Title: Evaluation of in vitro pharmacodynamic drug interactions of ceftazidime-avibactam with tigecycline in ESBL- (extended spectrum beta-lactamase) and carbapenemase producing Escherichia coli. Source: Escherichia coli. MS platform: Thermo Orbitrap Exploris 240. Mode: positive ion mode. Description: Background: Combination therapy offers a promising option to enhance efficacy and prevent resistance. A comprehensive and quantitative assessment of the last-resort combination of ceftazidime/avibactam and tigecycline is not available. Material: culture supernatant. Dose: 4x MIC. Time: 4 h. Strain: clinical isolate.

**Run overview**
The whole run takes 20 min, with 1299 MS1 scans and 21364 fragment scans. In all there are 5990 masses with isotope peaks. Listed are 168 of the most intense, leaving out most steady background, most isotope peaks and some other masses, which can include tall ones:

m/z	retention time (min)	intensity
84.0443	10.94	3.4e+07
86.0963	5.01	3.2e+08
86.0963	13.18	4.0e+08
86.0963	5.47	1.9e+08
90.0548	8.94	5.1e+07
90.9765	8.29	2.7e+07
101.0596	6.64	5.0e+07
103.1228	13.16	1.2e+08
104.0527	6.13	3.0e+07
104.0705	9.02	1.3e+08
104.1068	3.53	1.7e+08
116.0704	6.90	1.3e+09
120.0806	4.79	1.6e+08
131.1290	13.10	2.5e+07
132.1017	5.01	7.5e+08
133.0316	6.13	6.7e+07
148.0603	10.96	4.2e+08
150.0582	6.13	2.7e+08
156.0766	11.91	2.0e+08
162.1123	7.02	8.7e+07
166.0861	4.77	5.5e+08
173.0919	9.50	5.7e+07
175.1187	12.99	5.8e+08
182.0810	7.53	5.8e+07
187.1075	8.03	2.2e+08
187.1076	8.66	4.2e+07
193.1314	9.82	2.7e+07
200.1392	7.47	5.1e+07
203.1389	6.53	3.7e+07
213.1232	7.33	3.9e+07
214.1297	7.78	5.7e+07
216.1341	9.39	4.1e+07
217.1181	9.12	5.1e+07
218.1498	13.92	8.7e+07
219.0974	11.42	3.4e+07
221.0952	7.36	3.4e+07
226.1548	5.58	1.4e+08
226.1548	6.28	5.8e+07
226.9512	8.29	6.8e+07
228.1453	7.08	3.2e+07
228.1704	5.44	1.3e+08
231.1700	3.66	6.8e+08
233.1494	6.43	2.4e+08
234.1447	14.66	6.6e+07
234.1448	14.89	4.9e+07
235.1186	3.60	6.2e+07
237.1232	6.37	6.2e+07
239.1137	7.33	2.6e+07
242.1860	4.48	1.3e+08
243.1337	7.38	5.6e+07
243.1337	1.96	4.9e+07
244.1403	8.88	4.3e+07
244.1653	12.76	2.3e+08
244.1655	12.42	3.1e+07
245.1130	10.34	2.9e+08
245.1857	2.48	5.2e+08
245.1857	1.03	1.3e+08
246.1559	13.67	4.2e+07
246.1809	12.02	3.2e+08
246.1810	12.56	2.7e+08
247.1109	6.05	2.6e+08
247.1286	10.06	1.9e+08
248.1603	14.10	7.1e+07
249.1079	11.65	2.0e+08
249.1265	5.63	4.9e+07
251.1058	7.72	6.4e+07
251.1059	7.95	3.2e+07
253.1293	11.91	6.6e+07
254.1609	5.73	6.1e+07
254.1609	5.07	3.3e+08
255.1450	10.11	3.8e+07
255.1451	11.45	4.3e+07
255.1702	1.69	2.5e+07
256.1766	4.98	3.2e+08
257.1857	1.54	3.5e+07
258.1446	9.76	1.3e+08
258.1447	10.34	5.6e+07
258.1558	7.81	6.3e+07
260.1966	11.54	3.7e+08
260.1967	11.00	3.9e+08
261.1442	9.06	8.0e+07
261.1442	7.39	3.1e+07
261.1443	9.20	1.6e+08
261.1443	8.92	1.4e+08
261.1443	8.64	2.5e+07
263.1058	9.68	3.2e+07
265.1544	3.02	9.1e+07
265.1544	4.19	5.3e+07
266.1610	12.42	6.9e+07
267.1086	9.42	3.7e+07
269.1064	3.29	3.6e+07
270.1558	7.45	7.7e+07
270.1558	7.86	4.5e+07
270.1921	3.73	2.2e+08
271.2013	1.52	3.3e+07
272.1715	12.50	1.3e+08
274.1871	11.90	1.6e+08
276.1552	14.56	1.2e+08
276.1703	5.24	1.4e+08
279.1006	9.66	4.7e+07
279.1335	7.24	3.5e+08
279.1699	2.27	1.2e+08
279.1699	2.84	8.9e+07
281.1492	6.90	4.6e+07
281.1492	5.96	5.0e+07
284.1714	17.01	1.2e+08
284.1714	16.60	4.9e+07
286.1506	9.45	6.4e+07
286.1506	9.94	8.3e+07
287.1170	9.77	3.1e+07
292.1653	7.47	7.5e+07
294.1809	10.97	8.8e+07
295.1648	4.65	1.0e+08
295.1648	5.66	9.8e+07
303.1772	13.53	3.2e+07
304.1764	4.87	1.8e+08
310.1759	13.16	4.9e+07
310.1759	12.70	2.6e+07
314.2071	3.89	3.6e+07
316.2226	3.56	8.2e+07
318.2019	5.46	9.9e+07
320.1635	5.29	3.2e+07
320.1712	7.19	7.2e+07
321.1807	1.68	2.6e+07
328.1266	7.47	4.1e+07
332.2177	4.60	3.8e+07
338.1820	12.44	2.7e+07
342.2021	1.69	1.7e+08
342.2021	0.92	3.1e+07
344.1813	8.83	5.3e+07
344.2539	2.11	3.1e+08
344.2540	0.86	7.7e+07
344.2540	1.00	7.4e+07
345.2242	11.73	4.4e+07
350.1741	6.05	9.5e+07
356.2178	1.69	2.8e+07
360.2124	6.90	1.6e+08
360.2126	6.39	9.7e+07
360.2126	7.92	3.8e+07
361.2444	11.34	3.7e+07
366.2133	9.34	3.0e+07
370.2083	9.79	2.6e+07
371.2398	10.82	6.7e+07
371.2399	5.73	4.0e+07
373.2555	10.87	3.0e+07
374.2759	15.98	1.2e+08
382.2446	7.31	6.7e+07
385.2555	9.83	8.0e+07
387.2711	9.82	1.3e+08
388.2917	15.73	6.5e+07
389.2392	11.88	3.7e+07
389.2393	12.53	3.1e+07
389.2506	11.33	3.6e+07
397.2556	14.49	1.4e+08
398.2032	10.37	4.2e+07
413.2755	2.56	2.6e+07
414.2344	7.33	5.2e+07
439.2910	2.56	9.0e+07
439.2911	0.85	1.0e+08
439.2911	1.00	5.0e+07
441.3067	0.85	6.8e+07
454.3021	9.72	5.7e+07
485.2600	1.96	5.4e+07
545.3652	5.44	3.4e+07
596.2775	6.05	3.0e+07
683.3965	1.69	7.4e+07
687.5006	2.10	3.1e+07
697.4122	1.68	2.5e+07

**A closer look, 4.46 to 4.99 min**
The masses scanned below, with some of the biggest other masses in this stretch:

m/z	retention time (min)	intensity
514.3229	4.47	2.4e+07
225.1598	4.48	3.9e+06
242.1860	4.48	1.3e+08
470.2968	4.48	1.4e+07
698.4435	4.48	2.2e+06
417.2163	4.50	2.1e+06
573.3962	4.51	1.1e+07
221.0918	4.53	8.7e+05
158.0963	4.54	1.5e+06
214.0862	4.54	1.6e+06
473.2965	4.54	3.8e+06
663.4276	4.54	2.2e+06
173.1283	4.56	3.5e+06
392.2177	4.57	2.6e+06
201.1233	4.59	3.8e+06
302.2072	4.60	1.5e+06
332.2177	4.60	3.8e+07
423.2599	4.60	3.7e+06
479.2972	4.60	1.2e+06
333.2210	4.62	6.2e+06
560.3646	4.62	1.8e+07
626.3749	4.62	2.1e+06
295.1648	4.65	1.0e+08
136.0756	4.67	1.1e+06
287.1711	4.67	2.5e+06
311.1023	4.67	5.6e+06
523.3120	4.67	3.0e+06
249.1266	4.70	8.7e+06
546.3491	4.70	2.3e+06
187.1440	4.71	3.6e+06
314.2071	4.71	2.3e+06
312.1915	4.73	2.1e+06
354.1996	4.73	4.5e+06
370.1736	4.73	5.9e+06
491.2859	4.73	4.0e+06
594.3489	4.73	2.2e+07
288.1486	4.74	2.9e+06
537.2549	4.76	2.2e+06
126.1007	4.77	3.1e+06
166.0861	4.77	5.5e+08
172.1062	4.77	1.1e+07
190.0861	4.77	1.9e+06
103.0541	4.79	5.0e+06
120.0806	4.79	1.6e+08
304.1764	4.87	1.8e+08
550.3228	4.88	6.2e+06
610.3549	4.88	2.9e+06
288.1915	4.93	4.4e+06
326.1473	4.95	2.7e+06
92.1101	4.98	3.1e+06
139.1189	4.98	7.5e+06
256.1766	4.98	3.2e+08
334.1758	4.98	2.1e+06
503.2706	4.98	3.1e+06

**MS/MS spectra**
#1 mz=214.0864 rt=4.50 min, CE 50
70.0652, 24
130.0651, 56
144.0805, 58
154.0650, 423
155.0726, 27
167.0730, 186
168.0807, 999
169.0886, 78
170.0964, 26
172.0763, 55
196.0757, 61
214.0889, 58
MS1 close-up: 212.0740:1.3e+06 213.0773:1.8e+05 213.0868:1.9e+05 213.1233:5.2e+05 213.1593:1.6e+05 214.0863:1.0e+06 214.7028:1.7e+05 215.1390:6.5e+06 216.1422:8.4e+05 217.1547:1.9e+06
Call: Ion C13H12NO2+, likely [M+H]+ of C13H11NO2; structure open.
Annotated peaks:
- 196.0757: C13H10NO+ loss of H2O
- 172.0763: C11H10NO+ loss of C2H2O
- 168.0807: C12H10N+ loss of CH2O2
- 167.0730: C12H9N+•
- 154.0650: C11H8N+ loss of C2H4O2
- 144.0805: C10H10N+ loss of C3H2O2
- 130.0651: C9H8N+ loss of C4H4O2
Candidates for C13H11NO2 [M+H]+, with the chance of each:
- 5-(1H-indol-3-yl)penta-2,4-dienoic acid, O=C(O)C=CC=Cc1c[nH]c2ccccc12: 7%
- 2-(3H-pyrrolo[1,2-a]indol-3-yl)acetic acid, O=C(O)CC1C=Cn2c1cc1ccccc12: 5%
- something else: 88%

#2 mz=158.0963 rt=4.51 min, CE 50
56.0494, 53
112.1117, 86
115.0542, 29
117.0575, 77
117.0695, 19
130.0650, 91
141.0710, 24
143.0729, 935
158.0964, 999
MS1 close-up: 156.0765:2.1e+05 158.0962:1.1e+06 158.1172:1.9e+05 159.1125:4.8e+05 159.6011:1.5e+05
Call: Ion formula C11H12N+; adduct and structure open. May be an in-source fragment.
Annotated peaks:
- 158.0964: C11H12N+ (precursor)
- 143.0729: C10H9N+•
- 130.0650: C9H8N+ loss of C2H4
- 56.0494: C3H6N+

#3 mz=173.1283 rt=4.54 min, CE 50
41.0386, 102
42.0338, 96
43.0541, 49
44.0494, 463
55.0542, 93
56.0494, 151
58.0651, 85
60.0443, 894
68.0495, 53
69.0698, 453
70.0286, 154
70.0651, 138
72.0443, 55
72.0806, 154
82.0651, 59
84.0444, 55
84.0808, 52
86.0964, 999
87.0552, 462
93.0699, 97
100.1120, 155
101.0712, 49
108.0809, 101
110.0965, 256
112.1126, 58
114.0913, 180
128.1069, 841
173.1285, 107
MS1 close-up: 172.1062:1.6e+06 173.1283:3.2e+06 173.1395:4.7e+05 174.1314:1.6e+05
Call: Ion formula C8H17N2O2+; adduct and structure open.
Annotated peaks:
- 173.1285: C8H17N2O2+ (precursor)
- 128.1069: C7H14NO+ loss of CH3NO
- 114.0913: C6H12NO+ loss of C2H5NO
- 112.1126: C7H14N+ loss of CH3NO2
- 110.0965: C7H12N+ loss of CH5NO2
- 108.0809: C7H10N+
- 101.0712: C4H9N2O+ loss of C4H8O
- 100.1120: C6H14N+ loss of C2H3NO2
- 93.0699: C7H9+
- 87.0552: C3H7N2O+ loss of C5H10O
- 86.0964: C5H12N+ loss of C3H5NO2
- 84.0808: C5H10N+ loss of C3H7NO2
- 84.0444: C4H6NO+ loss of C4H11NO
- 82.0651: C5H8N+ loss of C3H9NO2
- 72.0806: C4H10N+
- 72.0443: C3H6NO+
- 70.0651: C4H8N+
- 70.0286: C3H4NO+
- 69.0698: C5H9+
- 68.0495: C4H6N+
- 60.0443: C2H6NO+
- 58.0651: C3H8N+
- 56.0494: C3H6N+
- 55.0542: C4H7+
- 44.0494: C2H6N+
- 43.0541: C3H7+
- 42.0338: C2H4N+
- 41.0386: C3H5+

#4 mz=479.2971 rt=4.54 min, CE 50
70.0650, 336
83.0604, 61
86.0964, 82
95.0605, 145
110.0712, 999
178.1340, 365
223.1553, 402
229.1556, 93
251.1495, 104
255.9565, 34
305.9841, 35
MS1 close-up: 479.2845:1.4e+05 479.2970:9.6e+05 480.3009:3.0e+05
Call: Ion C23H39N6O5+, likely [M+H]+ of C23H38N6O5; structure open. Likely class: Polypeptides.
Annotated peaks:
- 251.1495: C12H19N4O2+
- 223.1553: C11H19N4O+
- 178.1340: C10H16N3+
- 110.0712: C5H8N3+
- 95.0605: C5H7N2+
- 86.0964: C5H12N+
- 83.0604: C4H7N2+
- 70.0650: C4H8N+
Candidates for C23H38N6O5 [M+H]+, with the chance of each:
- CC(C)CC(NC(=O)C1CCCN1C(=O)C(CC(C)C)NC(=O)C(N)Cc1cnc[nH]1)C(=O)O (in silico): 8%
- CCC(C)C(NC(=O)C1CCCN1C(=O)C(NC(=O)C(N)Cc1cnc[nH]1)C(C)CC)C(=O)O (in silico): 3%
- CCC(C)C(NC(=O)C1CCCN1C(=O)C(CC(C)C)NC(=O)C(N)Cc1cnc[nH]1)C(=O)O (in silico): 3%
- CCC(C)C(NC(=O)C(N)Cc1cnc[nH]1)C(=O)N1CCCC1C(=O)NC(CC(C)C)C(=O)O (in silico): 3%
- something else: 83%

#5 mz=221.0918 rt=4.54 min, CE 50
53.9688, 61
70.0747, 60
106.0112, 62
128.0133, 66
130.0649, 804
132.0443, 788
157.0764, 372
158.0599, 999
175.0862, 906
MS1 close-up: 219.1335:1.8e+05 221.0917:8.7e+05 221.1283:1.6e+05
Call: Ion C11H13N2O3+, likely [M+H]+ of C11H12N2O3; structure open.
Annotated peaks:
- 175.0862: C10H11N2O+ loss of CH2O2
- 158.0599: C10H8NO+ loss of CH5NO2
- 157.0764: C10H9N2+ loss of CH2O2 + H2O
- 132.0443: C8H6NO+ loss of C3H7NO2
- 130.0649: C9H8N+ loss of C2H5NO3
Candidates for C11H12N2O3 [M+H]+, with the chance of each:
- Oxindolylalanine, NC(CC1C(=O)Nc2ccccc21)C(=O)O: 49%
- O=C(O)C1CC2c3ccccc3NOC2N1: 4%
- 2-(3-amino-2-oxo-3,4-dihydro-1H-quinolin-4-yl)acetic acid, NC1C(=O)Nc2ccccc2C1CC(=O)O: 4%
- O=C(O)C1CC2(O)c3ccccc3NC2N1: 3%
- something else: 40%

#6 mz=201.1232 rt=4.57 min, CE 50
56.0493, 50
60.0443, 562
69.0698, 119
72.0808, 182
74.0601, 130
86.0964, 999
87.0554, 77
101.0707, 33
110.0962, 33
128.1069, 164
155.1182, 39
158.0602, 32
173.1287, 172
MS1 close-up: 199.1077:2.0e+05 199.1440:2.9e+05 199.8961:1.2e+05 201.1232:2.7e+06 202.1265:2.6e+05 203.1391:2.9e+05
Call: Ion formula C9H17N2O3+; adduct and structure open.
Annotated peaks:
- 173.1287: C8H17N2O2+ loss of CO
- 128.1069: C7H14NO+ loss of C2H3NO2
- 87.0554: C3H7N2O+
- 86.0964: C5H12N+
- 74.0601: C3H8NO+
- 72.0808: C4H10N+
- 69.0698: C5H9+
- 60.0443: C2H6NO+
- 56.0493: C3H6N+

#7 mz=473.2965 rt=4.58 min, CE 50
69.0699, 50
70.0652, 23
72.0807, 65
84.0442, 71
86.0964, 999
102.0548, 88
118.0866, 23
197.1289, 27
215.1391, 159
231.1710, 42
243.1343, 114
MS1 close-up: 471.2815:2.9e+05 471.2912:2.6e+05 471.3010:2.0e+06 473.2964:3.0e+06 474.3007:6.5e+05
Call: Ion formula C22H41N4O7+; adduct and structure open.
Annotated peaks:
- 243.1343: C11H19N2O4+
- 231.1710: C11H23N2O3+
- 215.1391: C10H19N2O3+
- 102.0548: C4H8NO2+
- 86.0964: C5H12N+
- 84.0442: C4H6NO+
- 72.0807: C4H10N+
- 69.0699: C5H9+

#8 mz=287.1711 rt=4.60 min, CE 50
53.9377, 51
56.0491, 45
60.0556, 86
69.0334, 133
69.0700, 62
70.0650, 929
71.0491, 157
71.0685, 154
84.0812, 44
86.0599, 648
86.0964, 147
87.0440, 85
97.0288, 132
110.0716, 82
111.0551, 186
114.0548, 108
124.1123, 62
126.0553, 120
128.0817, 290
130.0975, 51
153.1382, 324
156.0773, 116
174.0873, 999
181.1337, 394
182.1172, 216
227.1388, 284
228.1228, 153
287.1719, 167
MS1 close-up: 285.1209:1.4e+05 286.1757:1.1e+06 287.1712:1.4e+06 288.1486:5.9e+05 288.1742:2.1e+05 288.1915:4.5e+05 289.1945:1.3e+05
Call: Ion C12H23N4O4+, likely [M+H]+ of C12H22N4O4; structure open. Likely class: Carboxylic acids and derivatives.
Annotated peaks:
- 287.1719: C12H23N4O4+ (precursor)
- 228.1228: C11H18NO4+ loss of CH5N3
- 227.1388: C11H19N2O3+ loss of CH4N2O
- 182.1172: C10H16NO2+
- 181.1337: C10H17N2O+
- 174.0873: C6H12N3O3+
- 156.0773: C6H10N3O2+
- 153.1382: C9H17N2+
- 130.0975: C5H12N3O+
- 128.0817: C5H10N3O+
- 126.0553: C6H8NO2+
- 124.1123: C8H14N+
- 114.0548: C5H8NO2+
- 111.0551: C5H7N2O+
- 110.0716: C5H8N3+
- 97.0288: C5H5O2+
- 87.0440: C4H7O2+
- 86.0964: C5H12N+
- 86.0599: C4H8NO+
- 84.0812: C5H10N+
- 71.0491: C4H7O+
- 70.0650: C4H8N+
- 69.0700: C5H9+
- 69.0334: C4H5O+
- 56.0491: C3H6N+

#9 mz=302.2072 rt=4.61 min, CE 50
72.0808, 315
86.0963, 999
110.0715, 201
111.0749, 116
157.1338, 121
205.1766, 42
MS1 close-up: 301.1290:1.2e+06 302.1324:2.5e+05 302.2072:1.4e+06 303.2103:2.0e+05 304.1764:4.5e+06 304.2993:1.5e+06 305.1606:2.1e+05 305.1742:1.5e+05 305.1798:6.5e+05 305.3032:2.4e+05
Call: Ion C14H28N3O4+, likely [M+H]+ of C14H27N3O4; structure open.
Annotated peaks:
- 157.1338: C8H17N2O+
- 110.0715: C5H8N3+
- 86.0963: C5H12N+
- 72.0808: C4H10N+

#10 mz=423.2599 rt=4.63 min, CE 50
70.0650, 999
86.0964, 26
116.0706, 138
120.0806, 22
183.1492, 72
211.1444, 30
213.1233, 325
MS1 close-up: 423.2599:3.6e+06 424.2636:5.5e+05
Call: Ion C21H35N4O5+, likely [M+H]+ of C21H34N4O5; structure open.
Annotated peaks:
- 213.1233: C10H17N2O3+
- 183.1492: C10H19N2O+
- 116.0706: C5H10NO2+
- 70.0650: C4H8N+
Candidates for C21H34N4O5 [M+H]+, with the chance of each:
- CC(C)CC(NC(=O)C1CCCN1)C(=O)N1CCCC1C(=O)N1CCCC1C(=O)O (in silico): 7%
- CCC(C)C(NC(=O)C1CCCN1)C(=O)N1CCCC1C(=O)N1CCCC1C(=O)O (in silico): 6%
- something else: 87%

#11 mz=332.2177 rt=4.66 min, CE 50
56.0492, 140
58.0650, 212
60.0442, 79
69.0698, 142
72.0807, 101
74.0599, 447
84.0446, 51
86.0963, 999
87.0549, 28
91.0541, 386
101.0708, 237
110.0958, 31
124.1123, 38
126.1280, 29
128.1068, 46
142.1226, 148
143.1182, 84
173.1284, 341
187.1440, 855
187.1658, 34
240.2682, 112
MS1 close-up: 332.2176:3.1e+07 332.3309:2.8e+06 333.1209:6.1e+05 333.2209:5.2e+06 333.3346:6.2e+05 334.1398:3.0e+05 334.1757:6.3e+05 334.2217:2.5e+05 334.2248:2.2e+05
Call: Ion C15H30N3O5+, likely [M+H]+ of C15H29N3O5; structure open.
Annotated peaks:
- 187.1440: C9H19N2O2+
- 173.1284: C8H17N2O2+
- 143.1182: C7H15N2O+
- 142.1226: C8H16NO+
- 128.1068: C7H14NO+
- 101.0708: C4H9N2O+
- 91.0541: C7H7+
- 86.0963: C5H12N+
- 84.0446: C4H6NO+
- 74.0599: C3H8NO+
- 72.0807: C4H10N+
- 69.0698: C5H9+
- 60.0442: C2H6NO+
- 58.0650: C3H8N+
- 56.0492: C3H6N+

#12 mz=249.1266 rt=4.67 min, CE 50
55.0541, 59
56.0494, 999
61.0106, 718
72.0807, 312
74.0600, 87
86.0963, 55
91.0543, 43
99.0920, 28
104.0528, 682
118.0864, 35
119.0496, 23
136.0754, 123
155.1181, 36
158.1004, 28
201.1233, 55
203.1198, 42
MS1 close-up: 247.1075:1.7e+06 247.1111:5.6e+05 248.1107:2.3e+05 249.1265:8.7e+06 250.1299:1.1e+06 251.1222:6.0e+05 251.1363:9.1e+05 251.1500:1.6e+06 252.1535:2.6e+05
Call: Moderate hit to met-val, CSCCC(N)C(=O)NC(C(=O)O)C(C)C; C10H20N2O3S as [M+H]+. The formula is firmer than the structure.
Annotated peaks:
- 201.1233: C9H17N2O3+ loss of CH4S
- 158.1004: C8H16NS+ loss of C2H5NO3
- 155.1181: C8H15N2O+ loss of C2H6O2S
- 136.0754: C8H10NO+
- 118.0864: C5H12NO2+
- 104.0528: C4H10NS+
- 86.0963: C5H12N+
- 74.0600: C3H8NO+
- 72.0807: C4H10N+
- 61.0106: C2H5S+
- 56.0494: C3H6N+
- 55.0541: C4H7+

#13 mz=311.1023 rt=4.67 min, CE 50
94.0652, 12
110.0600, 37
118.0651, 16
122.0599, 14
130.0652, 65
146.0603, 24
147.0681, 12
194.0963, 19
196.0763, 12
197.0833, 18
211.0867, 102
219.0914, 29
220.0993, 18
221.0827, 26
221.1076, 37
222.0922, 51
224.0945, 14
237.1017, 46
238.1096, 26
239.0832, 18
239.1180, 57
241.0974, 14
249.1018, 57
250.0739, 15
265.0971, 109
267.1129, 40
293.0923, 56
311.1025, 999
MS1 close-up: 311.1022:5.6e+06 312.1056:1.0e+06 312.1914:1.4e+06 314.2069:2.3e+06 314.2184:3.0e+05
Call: Ion formula C17H15N2O4+; adduct and structure open.
Annotated peaks:
- 311.1025: C17H15N2O4+ (precursor)
- 293.0923: C17H13N2O3+ loss of H2O
- 267.1129: C16H15N2O2+ loss of CO2
- 265.0971: C16H13N2O2+ loss of CH2O2
- 250.0739: C15H10N2O2+•
- 249.1018: C16H13N2O+ loss of CH2O3
- 241.0974: C14H13N2O2+ loss of C3H2O2
- 239.1180: C15H15N2O+ loss of C2O3
- 238.1096: C15H14N2O+•
- 237.1017: C15H13N2O+ loss of C2H2O3
- 222.0922: C15H12NO+ loss of C2H3NO3
- 221.1076: C15H13N2+ loss of C2H2O4
- 221.0827: C15H11NO+•
- 220.0993: C15H12N2+•
- 219.0914: C15H11N2+ loss of C2H4O4
- 211.0867: C13H11N2O+
- 197.0833: C13H11NO+•
- 196.0763: C13H10NO+
- 194.0963: C14H12N+
- 147.0681: C9H9NO+•
- 146.0603: C9H8NO+
- 130.0652: C9H8N+
- 122.0599: C7H8NO+
- 118.0651: C8H8N+
- 110.0600: C6H8NO+
- 94.0652: C6H8N+

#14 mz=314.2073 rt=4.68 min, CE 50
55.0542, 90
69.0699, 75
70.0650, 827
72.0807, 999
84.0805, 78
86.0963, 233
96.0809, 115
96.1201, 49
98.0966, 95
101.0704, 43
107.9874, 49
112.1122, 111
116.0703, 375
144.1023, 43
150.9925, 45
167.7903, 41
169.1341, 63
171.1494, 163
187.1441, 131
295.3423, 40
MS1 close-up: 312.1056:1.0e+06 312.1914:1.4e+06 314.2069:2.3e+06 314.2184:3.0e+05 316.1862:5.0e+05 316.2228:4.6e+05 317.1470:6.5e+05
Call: Ion C15H28N3O4+, likely [M+H]+ of C15H27N3O4; structure open.
Annotated peaks:
- 187.1441: C9H19N2O2+
- 171.1494: C9H19N2O+
- 169.1341: C9H17N2O+
- 144.1023: C7H14NO2+
- 116.0703: C5H10NO2+
- 112.1122: C7H14N+
- 101.0704: C4H9N2O+
- 98.0966: C6H12N+
- 96.0809: C6H10N+
- 86.0963: C5H12N+
- 84.0805: C5H10N+
- 72.0807: C4H10N+
- 70.0650: C4H8N+
- 69.0699: C5H9+
- 55.0542: C4H7+
Candidates for C15H27N3O4 [M+H]+, with the chance of each:
- Val-Val-Pro, CC(C)C(N)C(=O)NC(C(=O)N1CCCC1C(=O)O)C(C)C: 45%
- something else: 55%

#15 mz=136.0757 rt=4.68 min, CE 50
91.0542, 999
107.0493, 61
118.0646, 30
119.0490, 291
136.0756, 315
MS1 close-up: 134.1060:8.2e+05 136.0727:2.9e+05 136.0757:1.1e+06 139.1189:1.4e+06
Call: Appears at about the same time as scan 12, which has this ion among its fragments, so it may be a piece formed before the scan. From this scan alone: Ion formula C8H10NO+; adduct and structure open. May be an in-source fragment.
Annotated peaks:
- 136.0756: C8H10NO+ (precursor)
- 119.0490: C8H7O+ loss of NH3
- 107.0493: C7H7O+ loss of CH3N
- 91.0542: C7H7+ loss of CH3NO

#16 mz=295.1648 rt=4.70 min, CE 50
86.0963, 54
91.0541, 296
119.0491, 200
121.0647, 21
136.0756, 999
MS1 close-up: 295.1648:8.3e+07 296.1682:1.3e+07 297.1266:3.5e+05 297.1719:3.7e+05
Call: Ion formula C15H23N2O4+; adduct and structure open.
Annotated peaks:
- 136.0756: C8H10NO+
- 119.0491: C8H7O+
- 91.0541: C7H7+
- 86.0963: C5H12N+

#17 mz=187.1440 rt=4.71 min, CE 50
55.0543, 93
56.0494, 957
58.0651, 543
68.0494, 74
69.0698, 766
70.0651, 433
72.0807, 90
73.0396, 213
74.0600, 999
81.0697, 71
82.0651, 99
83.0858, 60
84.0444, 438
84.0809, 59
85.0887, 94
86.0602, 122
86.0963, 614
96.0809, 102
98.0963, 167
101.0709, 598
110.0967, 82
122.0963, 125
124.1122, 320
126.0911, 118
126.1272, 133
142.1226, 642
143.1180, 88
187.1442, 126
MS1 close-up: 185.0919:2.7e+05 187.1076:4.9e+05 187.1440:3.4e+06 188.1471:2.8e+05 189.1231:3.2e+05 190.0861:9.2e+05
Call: Ion formula C9H19N2O2+; adduct and structure open.
Annotated peaks:
- 187.1442: C9H19N2O2+ (precursor)
- 143.1180: C7H15N2O+ loss of C2H4O
- 142.1226: C8H16NO+ loss of CH3NO
- 126.1272: C8H16N+ loss of CH3NO2
- 126.0911: C7H12NO+ loss of C2H7NO
- 124.1122: C8H14N+ loss of CH5NO2
- 122.0963: C8H12N+
- 110.0967: C7H12N+ loss of C2H7NO2
- 101.0709: C4H9N2O+ loss of C5H10O
- 98.0963: C6H12N+ loss of C3H7NO2
- 96.0809: C6H10N+ loss of C3H9NO2
- 86.0963: C5H12N+
- 86.0602: C4H8NO+
- 84.0809: C5H10N+
- 84.0444: C4H6NO+
- 83.0858: C6H11+
- 82.0651: C5H8N+
- 81.0697: C6H9+
- 74.0600: C3H8NO+
- 73.0396: C2H5N2O+
- 72.0807: C4H10N+
- 70.0651: C4H8N+
- 69.0698: C5H9+
- 68.0494: C4H6N+
- 58.0651: C3H8N+
- 56.0494: C3H6N+
- 55.0543: C4H7+

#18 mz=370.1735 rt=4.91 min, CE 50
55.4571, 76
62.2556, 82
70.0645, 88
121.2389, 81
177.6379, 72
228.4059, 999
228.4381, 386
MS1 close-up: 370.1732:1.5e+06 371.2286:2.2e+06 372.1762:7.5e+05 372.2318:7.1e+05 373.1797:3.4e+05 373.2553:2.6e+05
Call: Ion formula C15H29KN3O5+; adduct and structure open. This ion alone may not settle the call. Much of the strong signal is not assigned to this ion.

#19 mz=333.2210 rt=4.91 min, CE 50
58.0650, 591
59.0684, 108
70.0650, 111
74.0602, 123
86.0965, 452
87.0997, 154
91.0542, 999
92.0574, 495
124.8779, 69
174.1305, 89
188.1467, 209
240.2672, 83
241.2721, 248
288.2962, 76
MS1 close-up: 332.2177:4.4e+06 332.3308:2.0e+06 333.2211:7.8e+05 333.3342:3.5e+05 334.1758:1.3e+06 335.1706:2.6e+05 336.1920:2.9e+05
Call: Ion C15H30N3O5+, likely [M+H]+ of C15H29N3O5; structure open. What was isolated is the M+1 isotope of that ion.

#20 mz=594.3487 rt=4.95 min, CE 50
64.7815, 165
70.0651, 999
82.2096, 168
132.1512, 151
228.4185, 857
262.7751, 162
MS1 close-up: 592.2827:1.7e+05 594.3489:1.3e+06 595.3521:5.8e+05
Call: Tentative composition C29H48N5O8+. Much of the strong signal is not assigned to this ion.

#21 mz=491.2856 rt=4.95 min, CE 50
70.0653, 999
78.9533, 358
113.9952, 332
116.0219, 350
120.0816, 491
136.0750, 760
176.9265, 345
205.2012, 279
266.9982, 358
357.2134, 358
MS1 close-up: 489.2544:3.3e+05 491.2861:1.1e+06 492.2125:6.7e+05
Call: Tentative composition C25H39N4O6+. The call may need more than this one scan.
Annotated peaks:
- 357.2134: C16H29N4O5+
- 205.2012: C9H25N4O+
- 136.0750: C8H10NO+
- 120.0816: C8H10N+
- 113.9952: C4H2O4+•
- 70.0653: C4H8N+
Candidates for C25H38N4O6 [M+H]+, with the chance of each:
- tyrosyl-l-valyl-l-prolyl-l-leucine, CC(C)CC(NC(=O)C1CCCN1C(=O)C(NC(=O)C(N)Cc1ccc(O)cc1)C(C)C)C(=O)O: 11%
- something else: 89%

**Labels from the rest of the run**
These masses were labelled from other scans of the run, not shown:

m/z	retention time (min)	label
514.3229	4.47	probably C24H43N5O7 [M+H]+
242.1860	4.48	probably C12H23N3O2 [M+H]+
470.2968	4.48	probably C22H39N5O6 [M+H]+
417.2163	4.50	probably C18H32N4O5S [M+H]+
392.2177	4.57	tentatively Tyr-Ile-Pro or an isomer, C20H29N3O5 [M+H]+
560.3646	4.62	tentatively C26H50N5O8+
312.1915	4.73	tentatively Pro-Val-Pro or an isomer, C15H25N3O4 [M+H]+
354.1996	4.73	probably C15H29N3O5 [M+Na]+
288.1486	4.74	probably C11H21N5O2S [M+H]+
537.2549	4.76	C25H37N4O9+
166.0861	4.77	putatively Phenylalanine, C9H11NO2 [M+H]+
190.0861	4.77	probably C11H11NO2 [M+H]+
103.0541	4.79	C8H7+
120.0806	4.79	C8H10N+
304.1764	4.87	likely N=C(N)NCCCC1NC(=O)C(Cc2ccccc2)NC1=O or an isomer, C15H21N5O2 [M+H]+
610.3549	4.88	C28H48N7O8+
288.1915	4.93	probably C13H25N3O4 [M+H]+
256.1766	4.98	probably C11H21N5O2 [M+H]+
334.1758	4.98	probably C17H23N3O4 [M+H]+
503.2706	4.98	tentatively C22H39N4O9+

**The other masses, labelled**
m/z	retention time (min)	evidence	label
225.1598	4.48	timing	probably [M+H-NH3]+ of the molecule that gives 242.1860 (C12H23N3O2)
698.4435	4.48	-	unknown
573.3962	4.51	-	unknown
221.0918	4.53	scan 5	probably C11H12N2O3 [M+H]+
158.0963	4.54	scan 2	C11H12N+
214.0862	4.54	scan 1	probably C13H11NO2 [M+H]+
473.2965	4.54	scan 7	C22H41N4O7+
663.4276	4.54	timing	probably [2M+H]+ of the molecule that gives 332.2177 (C15H29N3O5)
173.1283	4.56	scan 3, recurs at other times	C8H17N2O2+ (perhaps background, or a peak's tail)
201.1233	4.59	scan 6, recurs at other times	C9H17N2O3+ (perhaps background, or a peak's tail)
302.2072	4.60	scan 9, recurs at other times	probably C14H27N3O4 [M+H]+ (perhaps background, or a peak's tail)
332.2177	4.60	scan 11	probably C15H29N3O5 [M+H]+
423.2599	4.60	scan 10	probably C21H34N4O5 [M+H]+
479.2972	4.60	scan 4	probably C23H38N6O5 [M+H]+
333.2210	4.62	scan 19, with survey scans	probably an isotope peak of 332.2177
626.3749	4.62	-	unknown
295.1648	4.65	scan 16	C15H23N2O4+
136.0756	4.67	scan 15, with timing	C8H10NO+, probably an in-source fragment of the molecule that gives 249.1266 (tentatively met-val or an isomer)
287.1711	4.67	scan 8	probably C12H22N4O4 [M+H]+
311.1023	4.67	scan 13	C17H15N2O4+
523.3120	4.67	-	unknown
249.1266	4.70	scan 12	tentatively met-val or an isomer, C10H20N2O3S [M+H]+
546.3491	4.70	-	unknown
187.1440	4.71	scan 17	C9H19N2O2+
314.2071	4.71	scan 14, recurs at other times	probably C15H27N3O4 [M+H]+ (perhaps background, or a peak's tail)
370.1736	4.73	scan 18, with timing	probably [M+K]+ of the molecule that gives 354.1996 (C15H29N3O5)
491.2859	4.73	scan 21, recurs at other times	tentatively C25H39N4O6+ (perhaps background, or a peak's tail)
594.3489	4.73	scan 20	tentatively C29H48N5O8+ (the spectrum may be mixed)
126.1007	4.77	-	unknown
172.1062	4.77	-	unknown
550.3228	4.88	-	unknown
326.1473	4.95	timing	probably [M+K]+ of the molecule that gives 288.1915 (C13H25N3O4)
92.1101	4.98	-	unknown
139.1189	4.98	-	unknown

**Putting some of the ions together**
- At 4.48 min, 2 masses probably come from one molecule, C12H23N3O2: 242.1860 [M+H]+ and 225.1598 [M+H-NH3]+.
- At 4.60 min, 2 masses probably come from one molecule, C15H29N3O5: 332.2177 [M+H]+ and 663.4276 [2M+H]+.
- At 4.70 min, 2 masses probably come from one molecule, tentatively met-val or an isomer (C10H20N2O3S): 249.1266 [M+H]+ and 136.0756 fragment.
- At 4.73 min, 2 masses probably come from one molecule, C15H29N3O5: 354.1996 [M+Na]+ and 370.1736 [M+K]+.
- At 4.93 min, 2 masses probably come from one molecule, C13H25N3O4: 288.1915 [M+H]+ and 326.1473 [M+K]+.